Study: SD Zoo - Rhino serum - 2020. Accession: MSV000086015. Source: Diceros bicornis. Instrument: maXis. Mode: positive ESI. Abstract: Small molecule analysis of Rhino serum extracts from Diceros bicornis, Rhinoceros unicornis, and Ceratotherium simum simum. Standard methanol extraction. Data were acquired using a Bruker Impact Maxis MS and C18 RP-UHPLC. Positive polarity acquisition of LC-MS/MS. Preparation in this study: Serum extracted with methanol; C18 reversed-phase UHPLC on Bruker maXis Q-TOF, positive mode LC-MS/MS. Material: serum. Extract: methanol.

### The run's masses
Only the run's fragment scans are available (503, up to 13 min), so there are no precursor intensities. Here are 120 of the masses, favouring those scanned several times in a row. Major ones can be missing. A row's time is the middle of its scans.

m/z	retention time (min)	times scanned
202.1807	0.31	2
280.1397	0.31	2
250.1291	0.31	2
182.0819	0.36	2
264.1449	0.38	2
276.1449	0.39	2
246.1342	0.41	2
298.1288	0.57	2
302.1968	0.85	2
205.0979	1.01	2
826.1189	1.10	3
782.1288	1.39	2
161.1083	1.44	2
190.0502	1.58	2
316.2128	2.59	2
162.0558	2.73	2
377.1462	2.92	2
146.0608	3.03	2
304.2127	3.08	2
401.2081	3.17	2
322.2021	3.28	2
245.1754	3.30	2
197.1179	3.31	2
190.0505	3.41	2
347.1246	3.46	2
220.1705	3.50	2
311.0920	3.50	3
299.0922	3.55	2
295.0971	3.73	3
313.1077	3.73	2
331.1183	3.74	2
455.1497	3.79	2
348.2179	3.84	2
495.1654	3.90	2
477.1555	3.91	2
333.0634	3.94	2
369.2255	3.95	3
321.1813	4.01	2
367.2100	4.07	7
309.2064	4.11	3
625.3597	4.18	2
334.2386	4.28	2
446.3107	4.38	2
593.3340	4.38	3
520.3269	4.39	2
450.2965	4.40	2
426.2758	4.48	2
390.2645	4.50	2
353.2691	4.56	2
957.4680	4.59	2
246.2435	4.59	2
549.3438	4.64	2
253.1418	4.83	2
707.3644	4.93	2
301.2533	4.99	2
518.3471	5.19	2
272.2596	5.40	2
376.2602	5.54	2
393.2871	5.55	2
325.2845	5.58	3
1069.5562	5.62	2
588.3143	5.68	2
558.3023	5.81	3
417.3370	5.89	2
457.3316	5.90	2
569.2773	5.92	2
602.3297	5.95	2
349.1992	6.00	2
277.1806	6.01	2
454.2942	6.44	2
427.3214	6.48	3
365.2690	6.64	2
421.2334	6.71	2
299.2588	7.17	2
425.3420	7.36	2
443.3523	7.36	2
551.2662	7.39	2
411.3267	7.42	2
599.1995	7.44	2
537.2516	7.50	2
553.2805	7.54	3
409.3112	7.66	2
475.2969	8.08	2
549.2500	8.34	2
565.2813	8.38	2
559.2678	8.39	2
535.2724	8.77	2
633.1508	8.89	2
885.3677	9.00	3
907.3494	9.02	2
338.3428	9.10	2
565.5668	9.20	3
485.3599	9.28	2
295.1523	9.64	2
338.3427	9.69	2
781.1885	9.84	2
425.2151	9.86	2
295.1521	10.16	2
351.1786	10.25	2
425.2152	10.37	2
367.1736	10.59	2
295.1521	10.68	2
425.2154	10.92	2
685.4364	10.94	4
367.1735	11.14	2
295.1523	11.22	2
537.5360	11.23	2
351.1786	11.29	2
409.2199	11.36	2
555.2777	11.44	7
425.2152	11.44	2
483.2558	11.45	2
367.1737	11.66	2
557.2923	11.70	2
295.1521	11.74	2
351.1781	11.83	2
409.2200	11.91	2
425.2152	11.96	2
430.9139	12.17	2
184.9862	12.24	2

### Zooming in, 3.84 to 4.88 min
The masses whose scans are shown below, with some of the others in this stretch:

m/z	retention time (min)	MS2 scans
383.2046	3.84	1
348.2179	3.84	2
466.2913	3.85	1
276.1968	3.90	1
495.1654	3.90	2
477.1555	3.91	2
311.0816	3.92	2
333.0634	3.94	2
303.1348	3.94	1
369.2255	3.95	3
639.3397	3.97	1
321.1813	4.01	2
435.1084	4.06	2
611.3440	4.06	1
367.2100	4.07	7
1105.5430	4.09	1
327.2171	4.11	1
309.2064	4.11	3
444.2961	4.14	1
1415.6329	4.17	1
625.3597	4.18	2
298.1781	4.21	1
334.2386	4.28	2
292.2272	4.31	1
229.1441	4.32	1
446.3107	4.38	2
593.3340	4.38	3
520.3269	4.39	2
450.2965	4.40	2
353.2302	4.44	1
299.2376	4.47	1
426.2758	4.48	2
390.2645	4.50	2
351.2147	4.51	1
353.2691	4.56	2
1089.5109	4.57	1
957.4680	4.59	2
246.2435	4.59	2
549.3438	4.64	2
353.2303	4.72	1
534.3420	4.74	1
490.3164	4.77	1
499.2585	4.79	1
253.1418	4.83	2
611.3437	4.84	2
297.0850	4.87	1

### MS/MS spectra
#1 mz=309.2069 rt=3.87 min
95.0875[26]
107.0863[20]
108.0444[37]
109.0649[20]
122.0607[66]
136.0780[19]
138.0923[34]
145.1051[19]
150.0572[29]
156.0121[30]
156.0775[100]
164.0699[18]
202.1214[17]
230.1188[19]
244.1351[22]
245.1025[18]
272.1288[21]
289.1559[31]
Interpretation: Ion formula probably C18H29O4+. Much of the strong signal is not assigned to this ion.

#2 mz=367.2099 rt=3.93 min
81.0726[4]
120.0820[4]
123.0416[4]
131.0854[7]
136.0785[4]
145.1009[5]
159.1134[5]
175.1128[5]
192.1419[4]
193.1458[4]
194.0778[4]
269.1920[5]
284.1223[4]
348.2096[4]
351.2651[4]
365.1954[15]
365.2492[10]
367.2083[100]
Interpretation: Fragments with one fitting formula: 120.0820 C8H10N+. Commonly read as 120.0820 (phenylalanine immonium), though other structures fit. No confident formula. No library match.

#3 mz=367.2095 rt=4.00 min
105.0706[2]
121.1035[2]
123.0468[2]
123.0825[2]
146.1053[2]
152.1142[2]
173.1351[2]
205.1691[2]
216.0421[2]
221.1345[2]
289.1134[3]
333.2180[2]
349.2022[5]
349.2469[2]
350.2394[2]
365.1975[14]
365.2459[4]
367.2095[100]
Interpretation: Ion formula probably C18H32NaO6+. A better scan would help confirm this.

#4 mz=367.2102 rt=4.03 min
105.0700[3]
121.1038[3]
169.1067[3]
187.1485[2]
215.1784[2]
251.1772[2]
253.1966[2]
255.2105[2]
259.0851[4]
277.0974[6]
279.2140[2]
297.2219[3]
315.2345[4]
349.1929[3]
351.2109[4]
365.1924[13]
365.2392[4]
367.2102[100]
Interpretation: Ion formula probably C18H32NaO6+. A better scan would help confirm this.

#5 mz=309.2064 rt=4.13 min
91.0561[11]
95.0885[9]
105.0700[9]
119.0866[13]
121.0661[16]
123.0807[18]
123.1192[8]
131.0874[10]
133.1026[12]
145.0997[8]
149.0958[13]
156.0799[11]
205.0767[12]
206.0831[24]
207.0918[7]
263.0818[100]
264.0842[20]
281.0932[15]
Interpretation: Ion formula probably C18H29O4+. A better scan would help confirm this. Much of the strong signal is not assigned to this ion.

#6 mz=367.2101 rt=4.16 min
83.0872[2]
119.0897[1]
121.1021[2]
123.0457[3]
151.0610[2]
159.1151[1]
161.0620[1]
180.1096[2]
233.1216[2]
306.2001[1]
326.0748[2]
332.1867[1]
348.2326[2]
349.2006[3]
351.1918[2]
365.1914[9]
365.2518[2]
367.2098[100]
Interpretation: Ion formula probably C18H32NaO6+. A better scan would help confirm this.

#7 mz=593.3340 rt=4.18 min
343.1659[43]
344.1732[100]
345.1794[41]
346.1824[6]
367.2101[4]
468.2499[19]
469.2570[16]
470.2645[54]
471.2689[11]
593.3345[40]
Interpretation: Likely formula C33H44N4O6 ([M+H]+, ion C33H45N4O6+). Likely class: Tetrapyrroles and derivatives.
Structure candidates for C33H44N4O6 [M+H]+, most likely first: Urobilinogen, CCC1=C(C)C(Cc2[nH]c(Cc3[nH]c(CC4NC(=O)C(C)=C4CC)c(C)c3CCC(=O)O)c(CCC(=O)O)c2C)NC1=O (0.49); CCC1=C(C)C(Cc2[nH]c(Cc3[nH]c(CC4NC(=O)C(CC)=C4C)c(C)c3CCC(=O)O)c(CCC(=O)O)c2C)NC1=O (0.03); CCC=C(C)C(Cc1[nH]c(C=C2N=C(CC3NC(=O)C(C)=C3CC)C(C)=C2CCC(=O)O)c(CCC(=O)O)c1C)NC=O (0.03); something else (0.45)
Assigned peaks: 367.2101 C27H27O+; 468.2499 C26H34N3O5+; 470.2645 C26H36N3O5+; 593.3345 C33H45N4O6+ precursor

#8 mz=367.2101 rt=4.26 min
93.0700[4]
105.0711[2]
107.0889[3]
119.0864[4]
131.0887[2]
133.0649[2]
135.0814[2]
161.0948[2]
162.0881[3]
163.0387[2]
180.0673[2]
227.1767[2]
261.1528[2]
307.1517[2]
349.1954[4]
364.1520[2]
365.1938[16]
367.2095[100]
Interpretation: Ion formula probably C18H32NaO6+. A better scan would help confirm this.

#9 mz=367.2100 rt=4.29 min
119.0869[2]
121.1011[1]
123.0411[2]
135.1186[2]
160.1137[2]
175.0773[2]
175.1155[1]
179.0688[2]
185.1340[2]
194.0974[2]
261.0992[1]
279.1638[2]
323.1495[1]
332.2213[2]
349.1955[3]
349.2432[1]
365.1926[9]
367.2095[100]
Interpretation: Ion formula probably C18H32NaO6+. A better scan would help confirm this.

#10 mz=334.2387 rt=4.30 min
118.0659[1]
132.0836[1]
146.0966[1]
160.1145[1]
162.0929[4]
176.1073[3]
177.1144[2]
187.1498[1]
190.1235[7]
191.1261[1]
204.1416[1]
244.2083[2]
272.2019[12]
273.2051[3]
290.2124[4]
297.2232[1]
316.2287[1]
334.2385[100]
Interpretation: The ion is C20H32NO3+.
Assigned peaks: 118.0659 C8H8N+; 146.0966 C10H12N+; 162.0929 C10H12NO+; 176.1073 C11H14NO+; 187.1498 C14H19+; 190.1235 C12H16NO+; 244.2083 C17H26N+ (loss of C3H6O3); 272.2019 C18H26NO+ (loss of C2H6O2); 290.2124 C18H28NO2+ (loss of C2H4O); 316.2287 C20H30NO2+ (loss of H2O); 334.2385 C20H32NO3+ precursor

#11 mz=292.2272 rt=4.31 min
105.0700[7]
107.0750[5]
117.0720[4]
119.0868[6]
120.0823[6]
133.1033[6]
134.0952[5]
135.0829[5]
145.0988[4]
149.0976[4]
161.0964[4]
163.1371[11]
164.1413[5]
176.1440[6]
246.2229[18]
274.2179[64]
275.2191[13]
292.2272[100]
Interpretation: Likely formula C18H29NO2 ([M+H]+, ion C18H30NO2+).
Assigned peaks: 105.0700 C8H9+; 119.0868 C9H11+; 120.0823 C8H10N+; 133.1033 C10H13+; 149.0976 C10H13O+; 161.0964 C11H13O+; 176.1440 C12H18N+; 246.2229 C17H28N+ (loss of CH2O2); 274.2179 C18H28NO+ (loss of H2O); 292.2272 C18H30NO2+ precursor

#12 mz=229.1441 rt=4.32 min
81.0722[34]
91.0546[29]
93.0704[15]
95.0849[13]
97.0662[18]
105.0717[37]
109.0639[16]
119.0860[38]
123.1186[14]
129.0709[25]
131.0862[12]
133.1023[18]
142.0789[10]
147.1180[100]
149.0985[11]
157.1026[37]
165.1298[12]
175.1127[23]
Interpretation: C12H20O4, [M+H]+: FA 12:2;O2 or an isomer (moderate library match). Class: fatty acid.
Assigned peaks: 91.0546 C7H7+; 93.0704 C7H9+; 95.0849 C7H11+; 97.0662 C6H9O+; 105.0717 C8H9+; 119.0860 C9H11+; 123.1186 C9H15+; 129.0709 C10H9+; 131.0862 C10H11+; 133.1023 C10H13+; 147.1180 C11H15+; 157.1026 C12H13+; 175.1127 C12H15O+ (loss of 3 H2O)

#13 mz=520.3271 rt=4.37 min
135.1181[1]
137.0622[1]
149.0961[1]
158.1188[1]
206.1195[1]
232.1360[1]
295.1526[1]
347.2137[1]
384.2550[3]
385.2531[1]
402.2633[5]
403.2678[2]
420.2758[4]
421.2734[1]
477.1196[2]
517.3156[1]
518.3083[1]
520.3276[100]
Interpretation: Fragments with one fitting formula: 135.1181 C10H15+. No confident formula. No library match.

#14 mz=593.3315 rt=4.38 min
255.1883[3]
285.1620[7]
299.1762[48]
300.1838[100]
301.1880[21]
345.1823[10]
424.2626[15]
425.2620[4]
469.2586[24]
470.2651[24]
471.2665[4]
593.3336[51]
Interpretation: Likely formula C33H44N4O6 ([M+H]+, ion C33H45N4O6+). Likely class: Tetrapyrroles and derivatives.
Structure candidates for C33H44N4O6 [M+H]+, most likely first: Urobilinogen, CCC1=C(C)C(Cc2[nH]c(Cc3[nH]c(CC4NC(=O)C(C)=C4CC)c(C)c3CCC(=O)O)c(CCC(=O)O)c2C)NC1=O (0.49); CCC=C(C)C(Cc1[nH]c(C=C2N=C(CC3NC(=O)C(C)=C3CC)C(C)=C2CCC(=O)O)c(CCC(=O)O)c1C)NC=O (0.04); something else (0.47)
Assigned peaks: 285.1620 C17H21N2O2+; 299.1762 C18H23N2O2+; 300.1838 C15H26NO5+; 345.1823 C19H25N2O4+; 425.2620 C29H33N2O+; 469.2586 C28H37O6+; 470.2651 C26H36N3O5+; 593.3336 C33H45N4O6+ precursor

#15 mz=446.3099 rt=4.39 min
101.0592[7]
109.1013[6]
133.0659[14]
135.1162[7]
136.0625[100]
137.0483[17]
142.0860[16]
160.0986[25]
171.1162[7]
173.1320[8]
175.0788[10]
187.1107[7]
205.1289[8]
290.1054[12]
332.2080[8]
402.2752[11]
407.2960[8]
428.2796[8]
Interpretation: No confident formula. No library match.

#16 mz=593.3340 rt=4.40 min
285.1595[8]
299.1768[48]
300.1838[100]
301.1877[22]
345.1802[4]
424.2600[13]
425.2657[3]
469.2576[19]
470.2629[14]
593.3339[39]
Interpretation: Likely formula C33H44N4O6 ([M+H]+, ion C33H45N4O6+). Likely class: Tetrapyrroles and derivatives.
Structure candidates for C33H44N4O6 [M+H]+, most likely first: Urobilinogen, CCC1=C(C)C(Cc2[nH]c(Cc3[nH]c(CC4NC(=O)C(C)=C4CC)c(C)c3CCC(=O)O)c(CCC(=O)O)c2C)NC1=O (0.49); CCC=C(C)C(Cc1[nH]c(C=C2N=C(CC3NC(=O)C(C)=C3CC)C(C)=C2CCC(=O)O)c(CCC(=O)O)c1C)NC=O (0.04); something else (0.47)
Assigned peaks: 299.1768 C18H23N2O2+; 300.1838 C15H26NO5+; 424.2600 C25H34N3O3+; 469.2576 C28H37O6+; 593.3339 C33H45N4O6+ precursor

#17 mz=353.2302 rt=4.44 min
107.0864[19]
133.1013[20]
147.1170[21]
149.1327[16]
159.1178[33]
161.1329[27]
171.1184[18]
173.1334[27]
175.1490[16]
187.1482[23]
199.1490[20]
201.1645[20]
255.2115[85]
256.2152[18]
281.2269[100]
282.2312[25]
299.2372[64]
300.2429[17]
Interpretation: Fragments with one fitting formula: 173.1334 C13H17+, 171.1184 C13H15+, 159.1178 C12H15+, 107.0864 C8H11+. No confident formula. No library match.

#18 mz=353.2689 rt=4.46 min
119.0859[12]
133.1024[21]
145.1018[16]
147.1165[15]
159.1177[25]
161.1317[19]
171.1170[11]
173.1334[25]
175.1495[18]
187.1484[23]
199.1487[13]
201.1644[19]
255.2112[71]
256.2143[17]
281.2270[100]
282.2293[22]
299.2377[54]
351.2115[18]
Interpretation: Likely formula C21H36O4 ([M+H]+, ion C21H37O4+). Likely class: Steroids and steroid derivatives.
Assigned peaks: 119.0859 C9H11+; 133.1024 C10H13+; 145.1018 C11H13+; 147.1165 C11H15+; 159.1177 C12H15+; 171.1170 C13H15+; 173.1334 C13H17+; 175.1495 C13H19+; 187.1484 C14H19+; 255.2112 C19H27+; 281.2270 C21H29+; 299.2377 C21H31O+ (loss of 3 H2O)

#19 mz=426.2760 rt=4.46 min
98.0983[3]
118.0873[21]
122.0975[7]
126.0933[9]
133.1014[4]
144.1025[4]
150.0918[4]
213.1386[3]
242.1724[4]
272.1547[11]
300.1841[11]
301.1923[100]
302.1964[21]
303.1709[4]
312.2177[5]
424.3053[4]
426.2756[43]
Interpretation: Fragments with one fitting formula: 126.0933 C7H12NO+, 122.0975 C8H12N+, 118.0873 C5H12NO2+. No confident formula. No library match.

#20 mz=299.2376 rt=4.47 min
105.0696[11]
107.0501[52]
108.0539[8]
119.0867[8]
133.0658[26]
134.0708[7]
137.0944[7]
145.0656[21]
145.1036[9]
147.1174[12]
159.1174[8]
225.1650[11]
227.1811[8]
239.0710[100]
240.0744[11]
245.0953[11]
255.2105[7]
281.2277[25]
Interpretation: Ion formula probably C21H31O+.
Assigned peaks: 105.0696 C8H9+; 107.0501 C7H7O+; 119.0867 C9H11+; 133.0658 C9H9O+; 145.0656 C10H9O+; 147.1174 C11H15+; 159.1174 C12H15+; 225.1650 C17H21+ (loss of C4H10O); 227.1811 C17H23+ (loss of C4H8O); 255.2105 C19H27+ (loss of C2H4O); 281.2277 C21H29+ (loss of H2O)

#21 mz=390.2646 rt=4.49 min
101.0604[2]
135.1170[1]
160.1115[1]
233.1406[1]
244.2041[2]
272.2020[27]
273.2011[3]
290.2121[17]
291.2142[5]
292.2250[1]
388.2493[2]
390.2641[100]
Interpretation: Likely formula C23H35NO4 ([M+H]+, ion C23H36NO4+).
Assigned peaks: 101.0604 C5H9O2+; 272.2020 C18H26NO+; 290.2121 C18H28NO2+; 390.2641 C23H36NO4+ precursor

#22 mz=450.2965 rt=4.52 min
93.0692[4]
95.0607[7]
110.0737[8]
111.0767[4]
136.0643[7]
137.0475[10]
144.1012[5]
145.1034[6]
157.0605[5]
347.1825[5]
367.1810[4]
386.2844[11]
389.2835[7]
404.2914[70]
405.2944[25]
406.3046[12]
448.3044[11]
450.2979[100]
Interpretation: Precursor loses CH2O2 to 404.2914. Fragments with one fitting formula: 95.0607 C5H7N2+. No confident formula. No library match.

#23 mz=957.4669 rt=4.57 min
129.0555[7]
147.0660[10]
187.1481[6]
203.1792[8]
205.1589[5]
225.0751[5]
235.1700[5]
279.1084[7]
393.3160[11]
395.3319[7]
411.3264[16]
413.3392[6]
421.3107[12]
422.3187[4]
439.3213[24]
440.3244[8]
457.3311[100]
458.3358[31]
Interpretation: [M+H]+ of C47H72O20; a weak lead is CC1OC(OC2C(OC(=O)C34CCC(C)(C)CC3C3=CCC5C6(C)CC(O)C(OC7OC(C(=O)O)C(O)C(O)C7O)C(C)(C(=O)O)C6CCC5(C)C3(C)CC4)OCC(O)C2O)C(O)C(O)C1O or something close to it. Likely class: Prenol lipids.
Structure candidates for C47H72O20 [M+H]+, most likely first: CC1OC(OC2C(OC(=O)C34CCC(C)(C)CC3C3=CCC5C6(C)CC(O)C(OC7OC(C(=O)O)C(O)C(O)C7O)C(C)(C(=O)O)C6CCC5(C)C3(C)CC4)OCC(O)C2O)C(O)C(O)C1O (0.41); Celosin H, CC1(C)CCC2(C(=O)OC3OC(CO)C(O)C(O)C3O)CCC3(C)C(=CCC4C5(C)CC(O)C(OC6OC(C(=O)O)C(O)C(OC7OCC(O)C(O)C7O)C6O)C(C)(C=O)C5CCC43C)C2C1 (0.03); CC1OC(OC(=O)C23CCC(C)(C)CC2C2=CCC4C5(C)CC(O)C(OC6OC(C(=O)O)C(O)C(O)C6O)C(C)(C(=O)O)C5CCC4(C)C2(C)CC3)C(OC2OCC(O)C(O)C2O)C(O)C1O (in silico) (0.03); something else (0.53)
Assigned peaks: 129.0555 C6H9O3+; 147.0660 C6H11O4+; 187.1481 C14H19+; 203.1792 C15H23+; 205.1589 C14H21O+; 235.1700 C15H23O2+; 279.1084 C11H19O8+; 393.3160 C28H41O+; 395.3319 C28H43O+; 411.3264 C28H43O2+; 421.3107 C29H41O2+; 439.3213 C29H43O3+; 457.3311 C29H45O4+

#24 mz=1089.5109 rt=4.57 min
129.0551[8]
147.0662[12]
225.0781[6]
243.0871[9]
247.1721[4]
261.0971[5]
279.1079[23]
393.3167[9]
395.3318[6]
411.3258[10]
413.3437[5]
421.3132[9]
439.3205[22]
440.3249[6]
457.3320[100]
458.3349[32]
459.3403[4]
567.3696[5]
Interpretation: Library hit: 3-GluA-28-Xyl(1-4)Rha(1-2)Ara Medicagenic acid (NMR); C52H80O24; [M+H]+; CC1OC(OC2C(OC(=O)C34CCC(C)(C)CC3C3=CCC5C6(C)CC(O)C(OC7OC(C(=O)O)C(O)C(O)C7O)C(C)(C(=O)O)C6CCC5(C)C3(C)CC4)OCC(O)C2O)C(O)C(O)C1OC1OCC(O)C(O)C1O. A positional isomer or stereoisomer could give the same spectrum. Belongs to Lipids and lipid-like molecules > Prenol lipids.
Assigned peaks: 129.0551 C6H9O3+; 147.0662 C6H11O4+; 225.0781 C11H13O5+; 243.0871 C11H15O6+; 247.1721 C16H23O2+; 261.0971 C11H17O7+; 279.1079 C11H19O8+; 393.3167 C28H41O+; 395.3318 C28H43O+; 411.3258 C28H43O2+; 413.3437 C28H45O2+; 421.3132 C29H41O2+; 439.3205 C29H43O3+; 457.3320 C29H45O4+

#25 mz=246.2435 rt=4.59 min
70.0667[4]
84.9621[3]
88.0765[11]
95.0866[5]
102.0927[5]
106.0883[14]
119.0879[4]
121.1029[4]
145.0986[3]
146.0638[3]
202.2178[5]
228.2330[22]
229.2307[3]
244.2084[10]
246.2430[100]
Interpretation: The ion is C14H32NO2+.
Assigned peaks: 95.0866 C7H11+; 121.1029 C9H13+; 202.2178 C12H28NO+ (loss of C2H4O); 228.2330 C14H30NO+ (loss of H2O); 246.2430 C14H32NO2+ precursor

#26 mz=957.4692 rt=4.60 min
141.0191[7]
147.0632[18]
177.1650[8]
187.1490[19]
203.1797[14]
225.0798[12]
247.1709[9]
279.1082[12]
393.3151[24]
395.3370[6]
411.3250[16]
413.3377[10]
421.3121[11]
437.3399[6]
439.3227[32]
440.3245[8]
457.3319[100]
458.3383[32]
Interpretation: [M+H]+ of C47H72O20; a weak lead is CC1OC(OC2C(OC(=O)C34CCC(C)(C)CC3C3=CCC5C6(C)CC(O)C(OC7OC(C(=O)O)C(O)C(O)C7O)C(C)(C(=O)O)C6CCC5(C)C3(C)CC4)OCC(O)C2O)C(O)C(O)C1O or something close to it. Likely class: Prenol lipids.
Structure candidates for C47H72O20 [M+H]+, most likely first: CC1OC(OC2C(OC(=O)C34CCC(C)(C)CC3C3=CCC5C6(C)CC(O)C(OC7OC(C(=O)O)C(O)C(O)C7O)C(C)(C(=O)O)C6CCC5(C)C3(C)CC4)OCC(O)C2O)C(O)C(O)C1O (0.41); Celosin H, CC1(C)CCC2(C(=O)OC3OC(CO)C(O)C(O)C3O)CCC3(C)C(=CCC4C5(C)CC(O)C(OC6OC(C(=O)O)C(O)C(OC7OCC(O)C(O)C7O)C6O)C(C)(C=O)C5CCC43C)C2C1 (0.03); CC1OC(OC(=O)C23CCC(C)(C)CC2C2=CCC4C5(C)CC(O)C(OC6OC(C(=O)O)C(O)C(O)C6O)C(C)(C(=O)O)C5CCC4(C)C2(C)CC3)C(OC2OCC(O)C(O)C2O)C(O)C1O (in silico) (0.03); something else (0.53)
Assigned peaks: 141.0191 C6H5O4+; 177.1650 C13H21+; 187.1490 C14H19+; 203.1797 C15H23+; 247.1709 C16H23O2+; 279.1082 C11H19O8+; 393.3151 C28H41O+; 411.3250 C28H43O2+; 421.3121 C29H41O2+; 439.3227 C29H43O3+; 457.3319 C29H45O4+

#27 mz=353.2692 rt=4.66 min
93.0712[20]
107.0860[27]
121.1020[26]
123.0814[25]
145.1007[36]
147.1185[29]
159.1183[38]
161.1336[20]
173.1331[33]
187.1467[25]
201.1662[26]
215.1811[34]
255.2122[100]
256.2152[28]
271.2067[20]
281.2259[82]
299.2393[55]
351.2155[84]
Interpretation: Ion formula probably C21H37O4+. Likely class: Steroids and steroid derivatives.
Structure candidates for C21H36O4 [M+H]+, most likely first: CC12CC(O)C3C(CCC4CC(O)CCC43C)C1CCC2C(O)CO (0.07); CC(O)C1C(O)CC2C3CCC4CC(O)CCC4(C)C3CC(O)C21C (0.05); CC(O)C1CC(O)C2C3CCC4CC(O)CCC4(CO)C3CCC12C (0.03); something else (0.85)
Assigned peaks: 93.0712 C7H9+; 107.0860 C8H11+; 121.1020 C9H13+; 123.0814 C8H11O+; 147.1185 C11H15+; 159.1183 C12H15+; 161.1336 C12H17+; 173.1331 C13H17+; 255.2122 C19H27+; 271.2067 C19H27O+; 281.2259 C21H29+; 299.2393 C21H31O+ (loss of 3 H2O)

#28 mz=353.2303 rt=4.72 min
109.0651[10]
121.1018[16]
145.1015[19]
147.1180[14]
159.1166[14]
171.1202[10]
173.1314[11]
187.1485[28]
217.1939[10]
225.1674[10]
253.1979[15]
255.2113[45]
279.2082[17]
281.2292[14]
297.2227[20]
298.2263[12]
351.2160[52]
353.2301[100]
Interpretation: The ion is C18H34NaO5+. A better scan would help confirm this.
Assigned peaks: 109.0651 C7H9O+; 121.1018 C9H13+; 145.1015 C11H13+; 147.1180 C11H15+; 187.1485 C14H19+; 353.2301 C18H34NaO5+ precursor

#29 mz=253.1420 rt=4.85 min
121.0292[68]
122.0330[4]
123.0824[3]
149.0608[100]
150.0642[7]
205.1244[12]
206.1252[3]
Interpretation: The ion is C12H22NaO4+. Another ion of the same compound would help confirm this.

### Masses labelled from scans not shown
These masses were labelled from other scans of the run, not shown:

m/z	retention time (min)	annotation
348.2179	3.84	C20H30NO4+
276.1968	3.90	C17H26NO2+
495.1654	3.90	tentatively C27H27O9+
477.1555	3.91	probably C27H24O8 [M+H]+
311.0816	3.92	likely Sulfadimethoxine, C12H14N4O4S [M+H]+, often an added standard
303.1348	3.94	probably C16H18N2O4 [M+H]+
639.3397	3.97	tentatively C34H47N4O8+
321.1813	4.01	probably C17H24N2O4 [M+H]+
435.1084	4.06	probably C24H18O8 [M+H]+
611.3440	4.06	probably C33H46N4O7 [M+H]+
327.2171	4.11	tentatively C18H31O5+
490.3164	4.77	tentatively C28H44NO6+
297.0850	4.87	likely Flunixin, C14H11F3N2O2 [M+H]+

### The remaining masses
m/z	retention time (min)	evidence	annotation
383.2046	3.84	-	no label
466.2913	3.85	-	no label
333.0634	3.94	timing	probably [M+Na]+ of the molecule that gives 311.0816 (likely Sulfadimethoxine), often an added standard
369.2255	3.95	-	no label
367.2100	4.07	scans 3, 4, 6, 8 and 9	tentatively C18H32NaO6+
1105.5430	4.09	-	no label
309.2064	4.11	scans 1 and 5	tentatively C18H29O4+ (the spectrum may be mixed)
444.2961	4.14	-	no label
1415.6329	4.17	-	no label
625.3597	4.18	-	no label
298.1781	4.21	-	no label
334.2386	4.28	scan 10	C20H32NO3+
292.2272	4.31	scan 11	probably C18H29NO2 [M+H]+
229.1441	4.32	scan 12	tentatively FA 12:2;O2 or an isomer, C12H20O4 [M+H]+
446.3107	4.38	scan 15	no label
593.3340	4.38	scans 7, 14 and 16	probably C33H44N4O6 [M+H]+
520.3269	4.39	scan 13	no label
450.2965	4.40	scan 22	no label
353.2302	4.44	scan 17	no label
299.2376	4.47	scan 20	tentatively C21H31O+
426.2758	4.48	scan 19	no label
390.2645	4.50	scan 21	probably C23H35NO4 [M+H]+
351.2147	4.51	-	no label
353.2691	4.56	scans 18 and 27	probably C21H36O4 [M+H]+
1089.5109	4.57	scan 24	putatively 3-GluA-28-Xyl(1-4)Rha(1-2)Ara Medicagenic acid (NMR) or an isomer, C52H80O24 [M+H]+
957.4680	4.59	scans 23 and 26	tentatively CC1OC(OC2C(OC(=O)C34CCC(C)(C)CC3C3=CCC5C6(C)CC(O)C(OC7OC(C(=O)O)C(O)C(O)C7O)C(C)(C(=O)O)C6CCC5(C)C3(C)CC4)OCC(O)C2O)C(O)C(O)C1O or an isomer, C47H72O20 [M+H]+
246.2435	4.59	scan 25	C14H32NO2+
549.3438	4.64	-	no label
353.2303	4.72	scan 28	probably C18H34NaO5+
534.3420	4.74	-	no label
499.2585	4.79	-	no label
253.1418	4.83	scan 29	probably C12H22NaO4+
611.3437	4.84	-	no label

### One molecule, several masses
- At 3.92 min, 2 masses probably come from one molecule, likely Sulfadimethoxine (C12H14N4O4S), often an added standard: 311.0816 [M+H]+ and 333.0634 [M+Na]+.